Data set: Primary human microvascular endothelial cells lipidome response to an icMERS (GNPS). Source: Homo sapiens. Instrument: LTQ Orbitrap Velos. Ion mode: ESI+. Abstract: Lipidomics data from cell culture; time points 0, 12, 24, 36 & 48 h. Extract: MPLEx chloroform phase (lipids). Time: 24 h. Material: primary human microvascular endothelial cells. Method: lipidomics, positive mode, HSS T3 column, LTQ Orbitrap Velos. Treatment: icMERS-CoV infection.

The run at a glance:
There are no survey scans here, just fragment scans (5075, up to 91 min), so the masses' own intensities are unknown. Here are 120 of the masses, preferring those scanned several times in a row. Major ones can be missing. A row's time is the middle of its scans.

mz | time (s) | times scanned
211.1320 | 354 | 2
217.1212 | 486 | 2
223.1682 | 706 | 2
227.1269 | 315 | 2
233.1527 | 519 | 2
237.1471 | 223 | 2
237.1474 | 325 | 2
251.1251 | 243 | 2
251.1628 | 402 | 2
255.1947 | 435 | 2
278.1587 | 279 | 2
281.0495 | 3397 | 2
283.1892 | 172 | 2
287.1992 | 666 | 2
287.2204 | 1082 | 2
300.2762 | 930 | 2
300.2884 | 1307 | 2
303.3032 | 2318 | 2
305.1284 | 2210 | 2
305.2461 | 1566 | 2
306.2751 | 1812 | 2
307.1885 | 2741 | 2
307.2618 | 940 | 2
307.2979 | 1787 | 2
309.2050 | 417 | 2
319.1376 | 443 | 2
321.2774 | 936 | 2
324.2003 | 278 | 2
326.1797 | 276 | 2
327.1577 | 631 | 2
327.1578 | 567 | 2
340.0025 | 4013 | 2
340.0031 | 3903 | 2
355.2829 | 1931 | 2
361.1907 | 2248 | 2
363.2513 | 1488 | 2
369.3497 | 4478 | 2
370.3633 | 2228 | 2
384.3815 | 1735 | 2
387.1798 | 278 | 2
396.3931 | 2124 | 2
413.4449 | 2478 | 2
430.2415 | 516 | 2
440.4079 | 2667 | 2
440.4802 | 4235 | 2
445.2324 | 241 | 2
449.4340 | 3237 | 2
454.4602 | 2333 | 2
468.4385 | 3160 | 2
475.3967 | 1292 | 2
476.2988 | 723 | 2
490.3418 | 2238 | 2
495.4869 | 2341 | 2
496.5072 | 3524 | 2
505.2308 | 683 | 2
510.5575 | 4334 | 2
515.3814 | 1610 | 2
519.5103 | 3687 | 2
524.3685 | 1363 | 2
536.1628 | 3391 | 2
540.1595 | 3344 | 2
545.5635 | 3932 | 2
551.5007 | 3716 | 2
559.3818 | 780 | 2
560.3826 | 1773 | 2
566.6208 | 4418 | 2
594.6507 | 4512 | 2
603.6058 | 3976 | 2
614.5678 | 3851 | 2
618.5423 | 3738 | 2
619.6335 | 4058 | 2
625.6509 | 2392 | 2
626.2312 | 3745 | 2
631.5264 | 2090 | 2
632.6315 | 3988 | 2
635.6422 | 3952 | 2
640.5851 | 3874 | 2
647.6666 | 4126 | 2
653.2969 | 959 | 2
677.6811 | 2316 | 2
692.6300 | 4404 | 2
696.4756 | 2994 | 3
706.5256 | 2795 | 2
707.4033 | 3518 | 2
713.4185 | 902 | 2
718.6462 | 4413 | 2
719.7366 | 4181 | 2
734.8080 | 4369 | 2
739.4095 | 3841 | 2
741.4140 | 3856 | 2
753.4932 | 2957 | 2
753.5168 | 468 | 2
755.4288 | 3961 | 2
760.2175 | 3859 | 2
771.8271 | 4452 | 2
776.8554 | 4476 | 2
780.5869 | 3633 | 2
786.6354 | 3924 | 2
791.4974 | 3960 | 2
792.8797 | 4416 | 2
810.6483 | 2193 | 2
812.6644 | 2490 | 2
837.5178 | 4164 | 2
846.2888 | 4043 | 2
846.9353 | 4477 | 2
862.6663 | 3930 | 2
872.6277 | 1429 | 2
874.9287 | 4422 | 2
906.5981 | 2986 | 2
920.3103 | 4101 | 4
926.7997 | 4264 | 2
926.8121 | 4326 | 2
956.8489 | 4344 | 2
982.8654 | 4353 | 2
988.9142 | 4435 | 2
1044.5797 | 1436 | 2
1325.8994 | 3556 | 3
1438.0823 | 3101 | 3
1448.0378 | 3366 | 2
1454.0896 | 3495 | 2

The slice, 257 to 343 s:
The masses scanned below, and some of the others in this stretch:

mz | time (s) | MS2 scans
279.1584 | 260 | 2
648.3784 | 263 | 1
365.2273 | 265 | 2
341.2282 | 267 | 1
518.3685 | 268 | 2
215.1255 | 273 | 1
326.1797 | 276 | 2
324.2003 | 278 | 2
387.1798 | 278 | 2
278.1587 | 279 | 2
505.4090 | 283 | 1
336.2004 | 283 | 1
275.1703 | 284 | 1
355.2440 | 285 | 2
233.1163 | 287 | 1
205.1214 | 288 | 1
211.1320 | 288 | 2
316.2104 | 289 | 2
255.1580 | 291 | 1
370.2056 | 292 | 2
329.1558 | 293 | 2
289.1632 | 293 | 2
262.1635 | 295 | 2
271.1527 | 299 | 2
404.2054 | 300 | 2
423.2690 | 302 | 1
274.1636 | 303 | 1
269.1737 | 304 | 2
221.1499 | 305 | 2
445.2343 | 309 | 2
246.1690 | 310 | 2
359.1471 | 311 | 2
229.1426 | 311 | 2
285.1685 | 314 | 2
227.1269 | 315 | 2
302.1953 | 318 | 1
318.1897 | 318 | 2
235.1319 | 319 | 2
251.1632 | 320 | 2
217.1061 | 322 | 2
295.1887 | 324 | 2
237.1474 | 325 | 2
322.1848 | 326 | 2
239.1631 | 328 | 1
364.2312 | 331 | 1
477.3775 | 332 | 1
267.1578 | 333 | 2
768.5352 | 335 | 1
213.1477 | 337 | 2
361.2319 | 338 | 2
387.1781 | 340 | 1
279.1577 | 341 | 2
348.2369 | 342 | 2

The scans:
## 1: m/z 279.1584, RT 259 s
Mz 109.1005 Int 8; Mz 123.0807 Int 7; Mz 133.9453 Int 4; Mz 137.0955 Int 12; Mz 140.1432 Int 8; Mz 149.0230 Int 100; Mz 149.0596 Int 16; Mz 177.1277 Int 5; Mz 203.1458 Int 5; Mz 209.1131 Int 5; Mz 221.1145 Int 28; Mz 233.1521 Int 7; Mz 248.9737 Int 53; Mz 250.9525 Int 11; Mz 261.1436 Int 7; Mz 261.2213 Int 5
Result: Low-mass fragments fit 140.1432 C9H18N+, 137.0955 C9H13O+, 123.0807 C8H11O+, 109.1005 C8H13+.

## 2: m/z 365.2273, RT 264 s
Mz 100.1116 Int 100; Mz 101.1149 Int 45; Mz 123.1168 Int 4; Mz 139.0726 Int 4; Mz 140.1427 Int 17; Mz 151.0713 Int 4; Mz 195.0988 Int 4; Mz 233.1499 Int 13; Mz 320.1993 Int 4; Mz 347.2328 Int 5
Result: Low-mass fragments fit 140.1427 C9H18N+, 100.1116 C6H14N+.

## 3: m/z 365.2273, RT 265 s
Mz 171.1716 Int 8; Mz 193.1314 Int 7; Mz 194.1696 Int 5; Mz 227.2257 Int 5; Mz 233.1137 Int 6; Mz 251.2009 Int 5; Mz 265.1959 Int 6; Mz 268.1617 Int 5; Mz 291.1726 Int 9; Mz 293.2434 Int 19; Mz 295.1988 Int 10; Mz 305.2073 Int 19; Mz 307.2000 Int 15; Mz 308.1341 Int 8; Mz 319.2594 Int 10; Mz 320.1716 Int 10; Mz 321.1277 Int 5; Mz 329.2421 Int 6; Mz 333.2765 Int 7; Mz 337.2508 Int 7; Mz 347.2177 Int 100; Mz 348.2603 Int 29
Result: Neutral losses: H2O to 347.2177, C2H4O2 to 305.2073. Tentative formulas, best first: C16H33N2O7+ 0.47.

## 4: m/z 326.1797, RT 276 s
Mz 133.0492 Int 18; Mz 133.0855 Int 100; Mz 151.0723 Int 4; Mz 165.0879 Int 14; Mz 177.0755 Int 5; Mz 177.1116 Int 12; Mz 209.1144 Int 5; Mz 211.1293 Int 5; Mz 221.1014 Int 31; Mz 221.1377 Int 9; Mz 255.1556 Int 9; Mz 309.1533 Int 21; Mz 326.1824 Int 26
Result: [M+NH4]+ of C13H24O8; best candidate, uncertain: 1,3,6,9,12,15,18-heptaoxacycloicosan-2-one, O=C1OCCOCCOCCOCCOCCOCCO1.
Candidates for C13H24O8 [M+NH4]+, with the chance of each:
- 1,3,6,9,12,15,18-heptaoxacycloicosan-2-one, O=C1OCCOCCOCCOCCOCCOCCO1, p=64%
- 1,4,7,10,13,16-hexaoxacyclooctadecane-2-carboxylic acid, O=C(O)C1COCCOCCOCCOCCOCCO1, p=7%
- none of these, p=29%
Fragment ions:
- 133.0492 C5H9O4+
- 133.0855 C6H13O3+
- 177.0755 C7H13O5+
- 177.1116 C8H17O4+
- 221.1014 C9H17O6+
- 221.1377 C10H21O5+
- 309.1533 C13H25O8+ (NH3 lost)
- 326.1824 C13H28NO8+ (precursor)

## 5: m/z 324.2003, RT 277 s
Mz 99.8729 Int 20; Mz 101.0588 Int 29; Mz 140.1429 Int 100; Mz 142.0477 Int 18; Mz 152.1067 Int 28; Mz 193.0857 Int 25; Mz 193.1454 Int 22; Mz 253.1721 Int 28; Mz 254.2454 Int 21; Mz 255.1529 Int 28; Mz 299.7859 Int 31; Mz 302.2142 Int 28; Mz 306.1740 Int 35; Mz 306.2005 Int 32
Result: Low-mass fragments fit 152.1067 C9H14NO+, 140.1429 C9H18N+.

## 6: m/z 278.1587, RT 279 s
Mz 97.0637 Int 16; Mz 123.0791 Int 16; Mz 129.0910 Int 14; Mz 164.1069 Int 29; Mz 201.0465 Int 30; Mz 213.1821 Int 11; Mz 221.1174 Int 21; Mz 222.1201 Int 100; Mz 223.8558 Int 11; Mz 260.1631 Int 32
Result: Low-mass fragments fit 164.1069 C10H14NO+, 129.0910 C7H13O2+.

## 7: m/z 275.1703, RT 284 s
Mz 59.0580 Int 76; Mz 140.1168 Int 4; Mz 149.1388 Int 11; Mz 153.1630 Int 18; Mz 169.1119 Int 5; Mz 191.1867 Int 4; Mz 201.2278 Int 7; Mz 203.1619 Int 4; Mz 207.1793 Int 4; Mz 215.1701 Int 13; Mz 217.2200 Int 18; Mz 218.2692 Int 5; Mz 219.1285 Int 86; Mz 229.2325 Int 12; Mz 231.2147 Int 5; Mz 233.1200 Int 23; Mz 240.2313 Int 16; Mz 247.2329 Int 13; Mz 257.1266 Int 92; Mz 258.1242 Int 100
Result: Low-mass fragments fit 153.1630 C11H21+, 149.1388 C5H17N4O+.

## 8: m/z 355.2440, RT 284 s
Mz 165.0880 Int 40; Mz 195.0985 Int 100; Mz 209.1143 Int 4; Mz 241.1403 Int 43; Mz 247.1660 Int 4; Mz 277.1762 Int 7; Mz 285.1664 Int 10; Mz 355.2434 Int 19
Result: Tentative formulas, best first: C18H36NaO5+ 0.23.

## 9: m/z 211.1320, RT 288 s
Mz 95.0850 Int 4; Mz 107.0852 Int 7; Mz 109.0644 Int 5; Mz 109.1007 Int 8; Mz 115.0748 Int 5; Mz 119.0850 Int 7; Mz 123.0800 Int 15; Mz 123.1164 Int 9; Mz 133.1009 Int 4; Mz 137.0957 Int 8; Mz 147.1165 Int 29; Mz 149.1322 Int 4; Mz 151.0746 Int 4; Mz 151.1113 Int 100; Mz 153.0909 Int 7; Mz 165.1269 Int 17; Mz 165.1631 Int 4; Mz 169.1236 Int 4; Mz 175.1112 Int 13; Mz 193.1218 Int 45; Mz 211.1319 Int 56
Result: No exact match. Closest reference: Methyl jasmonate, CCC=CCC1C(=O)CCC1CC(=O)OC ([M+H]+ 225.1485), shifted by -14.0157 (-CH2). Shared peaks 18, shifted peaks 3. Ion C12H19O3+, neutral C12H18O3. The link is tentative.
Fragment ions:
- 95.0850 C7H11+
- 107.0852 C8H11+
- 109.0644 C7H9O+
- 109.1007 C8H13+
- 119.0850 C9H11+ (C3H8O3 lost)
- 123.0800 C8H11O+ (C4H8O2 lost)
- 123.1164 C9H15+ (C3H4O3 lost)
- 133.1009 C10H13+ (C2H6O3 lost)
- 137.0957 C9H13O+ (C3H6O2 lost)
- 147.1165 C11H15+ (CH2O2 + H2O lost)
- 149.1322 C11H17+ (CH2O3 lost)
- 151.0746 C9H11O2+ (C3H8O lost)
- 151.1113 C10H15O+ (C2H4O2 lost)
- 165.1269 C11H17O+ (CH2O2 lost)
- 175.1112 C12H15O+ (2 H2O lost)
- 193.1218 C12H17O2+ (H2O lost)
- 211.1319 C12H19O3+ (precursor)

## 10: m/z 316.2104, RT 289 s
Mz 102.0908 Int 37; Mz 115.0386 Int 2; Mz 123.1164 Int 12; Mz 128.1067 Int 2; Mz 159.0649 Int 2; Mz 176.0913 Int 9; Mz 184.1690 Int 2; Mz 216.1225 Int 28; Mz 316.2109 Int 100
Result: [M+H]+ of C16H29NO5; a weak lead is COC(=O)CCC(=O)OCCN1C(C)(C)CC(O)CC1(C)C or something close to it. Class: Fatty Acyls.
Candidates for C16H29NO5 [M+H]+, with the chance of each:
- COC(=O)CCC(=O)OCCN1C(C)(C)CC(O)CC1(C)C, p=44%
- C=C(CC(=O)OC)OOCCN1C(C)(C)CC(O)CC1(C)C, p=7%
- COC(=O)CCC(=O)OCCN1C(C)(C)CCC(O)C1(C)C, p=5%
- none of these, p=44%
Fragment ions:
- 102.0908 C5H12NO+
- 115.0386 C5H7O3+
- 123.1164 C9H15+
- 128.1067 C7H14NO+
- 159.0649 C7H11O4+
- 176.0913 C7H14NO4+
- 184.1690 C11H22NO+
- 216.1225 C10H18NO4+
- 316.2109 C16H30NO5+ (precursor)

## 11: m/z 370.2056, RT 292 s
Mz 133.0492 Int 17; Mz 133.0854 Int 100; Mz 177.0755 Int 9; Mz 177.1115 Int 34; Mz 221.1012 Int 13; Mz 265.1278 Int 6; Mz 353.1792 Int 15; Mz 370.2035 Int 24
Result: Ion C15H32NO9+; neutral C15H28O9, RDBE 2; structure open.
Fragment ions:
- 133.0492 C5H9O4+
- 133.0854 C6H13O3+
- 177.0755 C7H13O5+
- 177.1115 C8H17O4+
- 221.1012 C9H17O6+
- 265.1278 C11H21O7+
- 353.1792 C15H29O9+ (NH3 lost)
- 370.2035 C15H32NO9+ (precursor)

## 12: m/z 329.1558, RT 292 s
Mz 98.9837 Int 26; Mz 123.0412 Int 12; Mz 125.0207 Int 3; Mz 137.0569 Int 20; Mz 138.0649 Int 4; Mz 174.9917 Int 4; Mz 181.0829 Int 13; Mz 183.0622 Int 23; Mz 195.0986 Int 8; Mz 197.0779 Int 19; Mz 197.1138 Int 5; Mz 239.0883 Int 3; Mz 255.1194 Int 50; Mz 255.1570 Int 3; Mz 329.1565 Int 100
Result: Tentative formulas, best first: C14H26NaO7+ 0.18.

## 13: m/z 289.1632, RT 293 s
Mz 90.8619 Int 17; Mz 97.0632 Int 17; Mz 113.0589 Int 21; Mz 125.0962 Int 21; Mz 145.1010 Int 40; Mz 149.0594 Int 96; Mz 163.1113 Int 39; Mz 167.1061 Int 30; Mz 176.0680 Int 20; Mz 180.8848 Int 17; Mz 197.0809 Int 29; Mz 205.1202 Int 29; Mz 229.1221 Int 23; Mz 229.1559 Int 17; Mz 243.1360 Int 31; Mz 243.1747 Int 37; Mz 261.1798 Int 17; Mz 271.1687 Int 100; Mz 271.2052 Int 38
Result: Tentative composition C14H25O6+. Another ion of the same compound would help confirm this.

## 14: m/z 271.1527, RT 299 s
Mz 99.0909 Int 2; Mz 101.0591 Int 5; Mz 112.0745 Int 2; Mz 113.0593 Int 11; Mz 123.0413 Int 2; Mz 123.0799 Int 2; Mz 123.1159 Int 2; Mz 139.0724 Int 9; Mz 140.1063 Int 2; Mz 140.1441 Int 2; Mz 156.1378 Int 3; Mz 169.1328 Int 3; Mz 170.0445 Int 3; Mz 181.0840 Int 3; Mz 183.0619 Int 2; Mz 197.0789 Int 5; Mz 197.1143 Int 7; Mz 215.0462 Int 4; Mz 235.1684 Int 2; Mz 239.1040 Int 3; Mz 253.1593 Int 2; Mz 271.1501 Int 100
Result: Low-mass fragments fit 169.1328 C9H17N2O+, 140.1063 C8H14NO+, 123.1159 C9H15+, 123.0799 C8H11O+, 113.0593 C6H9O2+, 101.0591 C5H9O2+, 99.0909 C5H11N2+.

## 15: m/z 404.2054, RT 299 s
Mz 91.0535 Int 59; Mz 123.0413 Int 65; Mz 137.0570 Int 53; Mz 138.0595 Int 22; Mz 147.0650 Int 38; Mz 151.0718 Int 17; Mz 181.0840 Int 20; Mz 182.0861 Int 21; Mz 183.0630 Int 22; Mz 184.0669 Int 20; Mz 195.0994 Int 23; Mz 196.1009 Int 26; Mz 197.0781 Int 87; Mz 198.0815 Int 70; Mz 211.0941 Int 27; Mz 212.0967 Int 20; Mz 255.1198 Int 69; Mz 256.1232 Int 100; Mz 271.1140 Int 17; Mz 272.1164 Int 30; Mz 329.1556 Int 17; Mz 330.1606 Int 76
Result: Tentative composition C22H30NO6+. This scan alone may not settle the call.

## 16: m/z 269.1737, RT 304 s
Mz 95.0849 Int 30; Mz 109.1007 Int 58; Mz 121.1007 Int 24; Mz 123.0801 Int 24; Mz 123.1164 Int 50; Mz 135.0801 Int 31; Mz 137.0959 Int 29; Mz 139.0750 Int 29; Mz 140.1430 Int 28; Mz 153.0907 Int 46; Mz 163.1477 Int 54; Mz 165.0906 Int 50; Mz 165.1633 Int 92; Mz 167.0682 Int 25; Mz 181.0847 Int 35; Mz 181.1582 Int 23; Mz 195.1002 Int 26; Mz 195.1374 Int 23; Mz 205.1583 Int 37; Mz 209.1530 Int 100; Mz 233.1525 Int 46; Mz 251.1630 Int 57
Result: Ion formula C15H25O4+; adduct and structure open.
Fragment ions:
- 95.0849 C7H11+
- 109.1007 C8H13+
- 121.1007 C9H13+
- 123.0801 C8H11O+
- 123.1164 C9H15+
- 135.0801 C9H11O+
- 137.0959 C9H13O+
- 139.0750 C8H11O2+
- 153.0907 C9H13O2+
- 163.1477 C12H19+
- 165.0906 C10H13O2+
- 165.1633 C12H21+
- 181.0847 C10H13O3+ (C5H12O lost)
- 181.1582 C12H21O+ (C3H4O3 lost)
- 195.1002 C11H15O3+ (C4H10O lost)
- 195.1374 C12H19O2+ (C3H6O2 lost)
- 205.1583 C14H21O+ (CH2O2 + H2O lost)
- 209.1530 C13H21O2+ (C2H4O2 lost)
- 233.1525 C15H21O2+ (2 H2O lost)
- 251.1630 C15H23O3+ (H2O lost)

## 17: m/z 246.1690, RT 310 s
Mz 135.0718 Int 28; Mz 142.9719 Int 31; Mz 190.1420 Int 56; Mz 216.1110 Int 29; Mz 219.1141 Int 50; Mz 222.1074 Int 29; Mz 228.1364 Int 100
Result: Tentative composition C12H24NO4+. This scan alone may not settle the call.

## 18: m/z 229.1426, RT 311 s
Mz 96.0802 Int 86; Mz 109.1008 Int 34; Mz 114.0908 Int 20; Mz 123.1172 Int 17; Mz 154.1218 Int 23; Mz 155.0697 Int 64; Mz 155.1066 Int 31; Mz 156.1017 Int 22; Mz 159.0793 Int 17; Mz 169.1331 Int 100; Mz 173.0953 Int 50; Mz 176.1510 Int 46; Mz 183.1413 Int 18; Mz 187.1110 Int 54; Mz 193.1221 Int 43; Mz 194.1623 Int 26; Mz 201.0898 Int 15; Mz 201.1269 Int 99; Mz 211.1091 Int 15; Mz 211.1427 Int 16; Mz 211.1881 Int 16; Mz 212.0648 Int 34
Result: Tentative composition C12H21O4+. This spectrum alone may not be enough to confirm it.

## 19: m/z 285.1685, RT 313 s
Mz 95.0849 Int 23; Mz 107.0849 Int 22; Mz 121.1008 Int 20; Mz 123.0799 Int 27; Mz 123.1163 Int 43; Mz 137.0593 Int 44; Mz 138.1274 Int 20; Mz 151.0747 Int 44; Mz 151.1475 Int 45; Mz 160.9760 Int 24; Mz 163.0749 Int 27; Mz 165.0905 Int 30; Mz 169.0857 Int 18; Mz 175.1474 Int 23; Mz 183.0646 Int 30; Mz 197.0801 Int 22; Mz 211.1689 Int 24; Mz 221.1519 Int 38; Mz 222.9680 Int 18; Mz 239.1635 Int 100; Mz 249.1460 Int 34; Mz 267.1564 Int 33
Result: Likely formula C15H24O5 ([M+H]+, ion C15H25O5+).
Fragment ions:
- 95.0849 C7H11+
- 107.0849 C8H11+
- 121.1008 C9H13+
- 123.0799 C8H11O+
- 123.1163 C9H15+
- 137.0593 C8H9O2+
- 151.0747 C9H11O2+
- 151.1475 C11H19+
- 165.0905 C10H13O2+
- 169.0857 C9H13O3+
- 175.1474 C13H19+
- 183.0646 C9H11O4+
- 197.0801 C10H13O4+ (C5H12O lost)
- 211.1689 C13H23O2+ (C2H2O3 lost)
- 221.1519 C14H21O2+ (CH2O2 + H2O lost)
- 239.1635 C14H23O3+ (CH2O2 lost)

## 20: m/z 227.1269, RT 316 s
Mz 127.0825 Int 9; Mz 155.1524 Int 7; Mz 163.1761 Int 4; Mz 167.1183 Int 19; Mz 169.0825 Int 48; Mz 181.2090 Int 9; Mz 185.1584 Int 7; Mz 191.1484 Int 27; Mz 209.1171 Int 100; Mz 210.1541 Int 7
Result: Likely formula C12H18O4 ([M+H]+, ion C12H19O4+).
Candidates for C12H18O4 [M+H]+, with the chance of each:
- CCC(O)c1cc(OC)c(OC)c(OC)c1, p=14%
- none of these, p=86%
Fragment ions:
- 209.1171 C12H17O3+ (H2O lost)

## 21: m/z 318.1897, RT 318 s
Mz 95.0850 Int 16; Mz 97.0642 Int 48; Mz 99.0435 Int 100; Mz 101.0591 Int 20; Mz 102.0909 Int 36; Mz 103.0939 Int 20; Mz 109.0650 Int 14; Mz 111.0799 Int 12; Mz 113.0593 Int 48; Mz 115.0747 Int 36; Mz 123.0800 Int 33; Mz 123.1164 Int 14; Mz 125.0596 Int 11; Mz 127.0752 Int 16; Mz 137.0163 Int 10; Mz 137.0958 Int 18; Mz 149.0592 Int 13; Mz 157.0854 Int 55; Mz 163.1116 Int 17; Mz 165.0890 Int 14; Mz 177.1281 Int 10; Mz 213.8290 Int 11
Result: Tentative formulas, best first: C15H28NO6+ 0.77. If C15H28NO6+: fragments: 163.1116 C11H15O+, 157.0854 C8H13O3+, 149.0592 C9H9O2+, 137.0958 C9H13O+, 127.0752 C7H11O2+, 125.0596 C7H9O2+, 123.1164 C9H15+, 123.0800 C8H11O+, 115.0747 C6H11O2+, 113.0593 C6H9O2+, 111.0799 C7H11O+, 109.0650 C7H9O+, 102.0909 C5H12NO+, 101.0591 C5H9O2+, 99.0435 C5H7O2+, 97.0642 C6H9O+, 95.0850 C7H11+.

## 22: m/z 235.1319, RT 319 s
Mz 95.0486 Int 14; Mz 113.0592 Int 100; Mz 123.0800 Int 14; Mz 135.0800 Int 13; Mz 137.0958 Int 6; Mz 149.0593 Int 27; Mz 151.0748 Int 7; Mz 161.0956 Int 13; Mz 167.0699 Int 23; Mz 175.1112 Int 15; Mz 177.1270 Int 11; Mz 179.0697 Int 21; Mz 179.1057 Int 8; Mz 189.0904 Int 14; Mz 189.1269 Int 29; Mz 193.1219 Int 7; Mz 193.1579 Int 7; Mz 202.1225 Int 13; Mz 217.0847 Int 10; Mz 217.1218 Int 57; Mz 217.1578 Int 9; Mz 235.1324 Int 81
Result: Ion formula C14H19O3+; adduct and structure open.
Fragment ions:
- 95.0486 C6H7O+
- 113.0592 C6H9O2+
- 123.0800 C8H11O+
- 135.0800 C9H11O+
- 137.0958 C9H13O+ (C5H6O2 lost)
- 149.0593 C9H9O2+ (C5H10O lost)
- 151.0748 C9H11O2+ (C5H8O lost)
- 161.0956 C11H13O+ (C3H6O2 lost)
- 167.0699 C9H11O3+ (C5H8 lost)
- 175.1112 C12H15O+ (C2H4O2 lost)
- 177.1270 C12H17O+ (C2H2O2 lost)
- 179.0697 C10H11O3+ (C4H8 lost)
- 179.1057 C11H15O2+ (C3H4O lost)
- 189.0904 C12H13O2+ (C2H6O lost)
- 189.1269 C13H17O+ (CH2O2 lost)
- 193.1219 C12H17O2+ (C2H2O lost)
- 217.1218 C14H17O2+ (H2O lost)
- 235.1324 C14H19O3+ (precursor)

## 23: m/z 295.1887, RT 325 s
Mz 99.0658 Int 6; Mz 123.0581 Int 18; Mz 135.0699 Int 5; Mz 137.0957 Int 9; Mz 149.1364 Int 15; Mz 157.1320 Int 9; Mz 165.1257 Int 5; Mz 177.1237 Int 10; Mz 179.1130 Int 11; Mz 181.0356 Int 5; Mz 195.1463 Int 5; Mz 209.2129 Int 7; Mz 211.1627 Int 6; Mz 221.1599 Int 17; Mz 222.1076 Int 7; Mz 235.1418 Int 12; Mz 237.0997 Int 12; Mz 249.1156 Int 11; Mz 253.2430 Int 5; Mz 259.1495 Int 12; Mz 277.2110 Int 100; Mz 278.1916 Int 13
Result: Ion formula C17H27O4+; adduct and structure open. This scan alone may not settle the call. Some main peaks are unassigned, so the spectrum may be mixed.

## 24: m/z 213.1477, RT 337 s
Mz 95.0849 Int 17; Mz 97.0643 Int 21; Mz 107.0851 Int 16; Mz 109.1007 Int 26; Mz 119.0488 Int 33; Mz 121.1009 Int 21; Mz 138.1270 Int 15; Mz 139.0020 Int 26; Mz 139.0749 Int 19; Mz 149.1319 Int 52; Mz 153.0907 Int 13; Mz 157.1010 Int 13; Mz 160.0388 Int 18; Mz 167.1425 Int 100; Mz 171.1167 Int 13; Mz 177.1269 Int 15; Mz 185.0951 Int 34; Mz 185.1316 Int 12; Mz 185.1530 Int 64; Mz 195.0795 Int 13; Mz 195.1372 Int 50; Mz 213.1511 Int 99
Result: Ion formula C12H21O3+; adduct and structure open.
Fragment ions:
- 95.0849 C7H11+
- 97.0643 C6H9O+
- 107.0851 C8H11+
- 109.1007 C8H13+
- 121.1009 C9H13+ (C3H8O3 lost)
- 139.0749 C8H11O2+ (C4H10O lost)
- 149.1319 C11H17+ (CH2O2 + H2O lost)
- 153.0907 C9H13O2+ (C3H8O lost)
- 167.1425 C11H19O+ (CH2O2 lost)
- 177.1269 C12H17O+ (2 H2O lost)
- 185.1530 C11H21O2+ (CO lost)
- 195.1372 C12H19O2+ (H2O lost)

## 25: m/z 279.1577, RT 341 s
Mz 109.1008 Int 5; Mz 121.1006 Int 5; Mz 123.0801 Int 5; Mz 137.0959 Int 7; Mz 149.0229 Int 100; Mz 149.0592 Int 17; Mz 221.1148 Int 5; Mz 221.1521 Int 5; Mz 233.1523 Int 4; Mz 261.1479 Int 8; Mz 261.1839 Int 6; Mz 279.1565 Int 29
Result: Ion formula C16H23O4+; adduct and structure open. Class: Benzene and substituted derivatives.
Fragment ions:
- 109.1008 C8H13+
- 121.1006 C9H13+
- 123.0801 C8H11O+
- 137.0959 C9H13O+
- 149.0229 C8H5O3+
- 149.0592 C9H9O2+
- 221.1521 C14H21O2+ (C2H2O2 lost)
- 233.1523 C15H21O2+ (CH2O2 lost)
- 261.1479 C16H21O3+ (H2O lost)
- 279.1565 C16H23O4+ (precursor)

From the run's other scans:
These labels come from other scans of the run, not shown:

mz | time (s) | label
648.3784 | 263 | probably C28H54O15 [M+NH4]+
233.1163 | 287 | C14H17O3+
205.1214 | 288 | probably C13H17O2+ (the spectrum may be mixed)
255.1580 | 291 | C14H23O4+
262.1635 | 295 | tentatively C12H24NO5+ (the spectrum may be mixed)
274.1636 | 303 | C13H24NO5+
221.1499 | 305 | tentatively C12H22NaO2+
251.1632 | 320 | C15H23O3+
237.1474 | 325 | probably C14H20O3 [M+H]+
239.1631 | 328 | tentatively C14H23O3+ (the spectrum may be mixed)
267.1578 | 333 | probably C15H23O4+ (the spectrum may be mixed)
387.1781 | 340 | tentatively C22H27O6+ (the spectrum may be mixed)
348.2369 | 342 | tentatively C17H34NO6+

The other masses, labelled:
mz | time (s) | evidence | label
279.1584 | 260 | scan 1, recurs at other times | unlabelled (perhaps background, or a peak's tail)
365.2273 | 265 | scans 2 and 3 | unlabelled
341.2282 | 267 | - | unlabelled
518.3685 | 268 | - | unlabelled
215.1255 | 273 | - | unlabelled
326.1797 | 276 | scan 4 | tentatively 1,3,6,9,12,15,18-heptaoxacycloicosan-2-one, C13H24O8 [M+NH4]+, usually a lab contaminant
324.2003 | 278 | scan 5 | unlabelled
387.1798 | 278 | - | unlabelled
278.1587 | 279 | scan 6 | unlabelled
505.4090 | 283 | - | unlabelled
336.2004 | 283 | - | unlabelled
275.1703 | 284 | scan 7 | unlabelled
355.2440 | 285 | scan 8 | unlabelled
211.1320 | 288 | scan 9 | probably C12H18O3 [M+H]+
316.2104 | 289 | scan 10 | tentatively COC(=O)CCC(=O)OCCN1C(C)(C)CC(O)CC1(C)C or an isomer, C16H29NO5 [M+H]+, usually a lab contaminant
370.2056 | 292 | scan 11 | C15H32NO9+
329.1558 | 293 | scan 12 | unlabelled
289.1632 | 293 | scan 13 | tentatively C14H25O6+
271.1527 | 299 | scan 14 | unlabelled
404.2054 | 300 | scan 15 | tentatively C22H30NO6+
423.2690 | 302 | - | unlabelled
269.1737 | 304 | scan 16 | C15H25O4+
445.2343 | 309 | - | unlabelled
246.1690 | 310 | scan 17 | tentatively C12H24NO4+
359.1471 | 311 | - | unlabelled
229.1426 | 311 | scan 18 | tentatively C12H21O4+
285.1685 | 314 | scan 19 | probably C15H24O5 [M+H]+
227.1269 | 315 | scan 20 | probably C12H18O4 [M+H]+
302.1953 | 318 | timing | probably [M+NH4]+ of the molecule that gives 285.1685 (C15H24O5)
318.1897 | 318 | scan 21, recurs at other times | unlabelled (perhaps background, or a peak's tail)
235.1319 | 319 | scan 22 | C14H19O3+
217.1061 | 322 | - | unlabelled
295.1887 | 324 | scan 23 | probably C17H27O4+ (the spectrum may be mixed)
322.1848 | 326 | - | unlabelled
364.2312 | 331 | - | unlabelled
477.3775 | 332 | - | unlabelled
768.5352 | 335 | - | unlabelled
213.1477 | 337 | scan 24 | C12H21O3+
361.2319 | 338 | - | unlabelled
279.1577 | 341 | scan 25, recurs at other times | C16H23O4+ (perhaps background, or a peak's tail)

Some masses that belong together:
- At 314 s, 2 masses probably come from one molecule, C15H24O5: 285.1685 [M+H]+ and 302.1953 [M+NH4]+.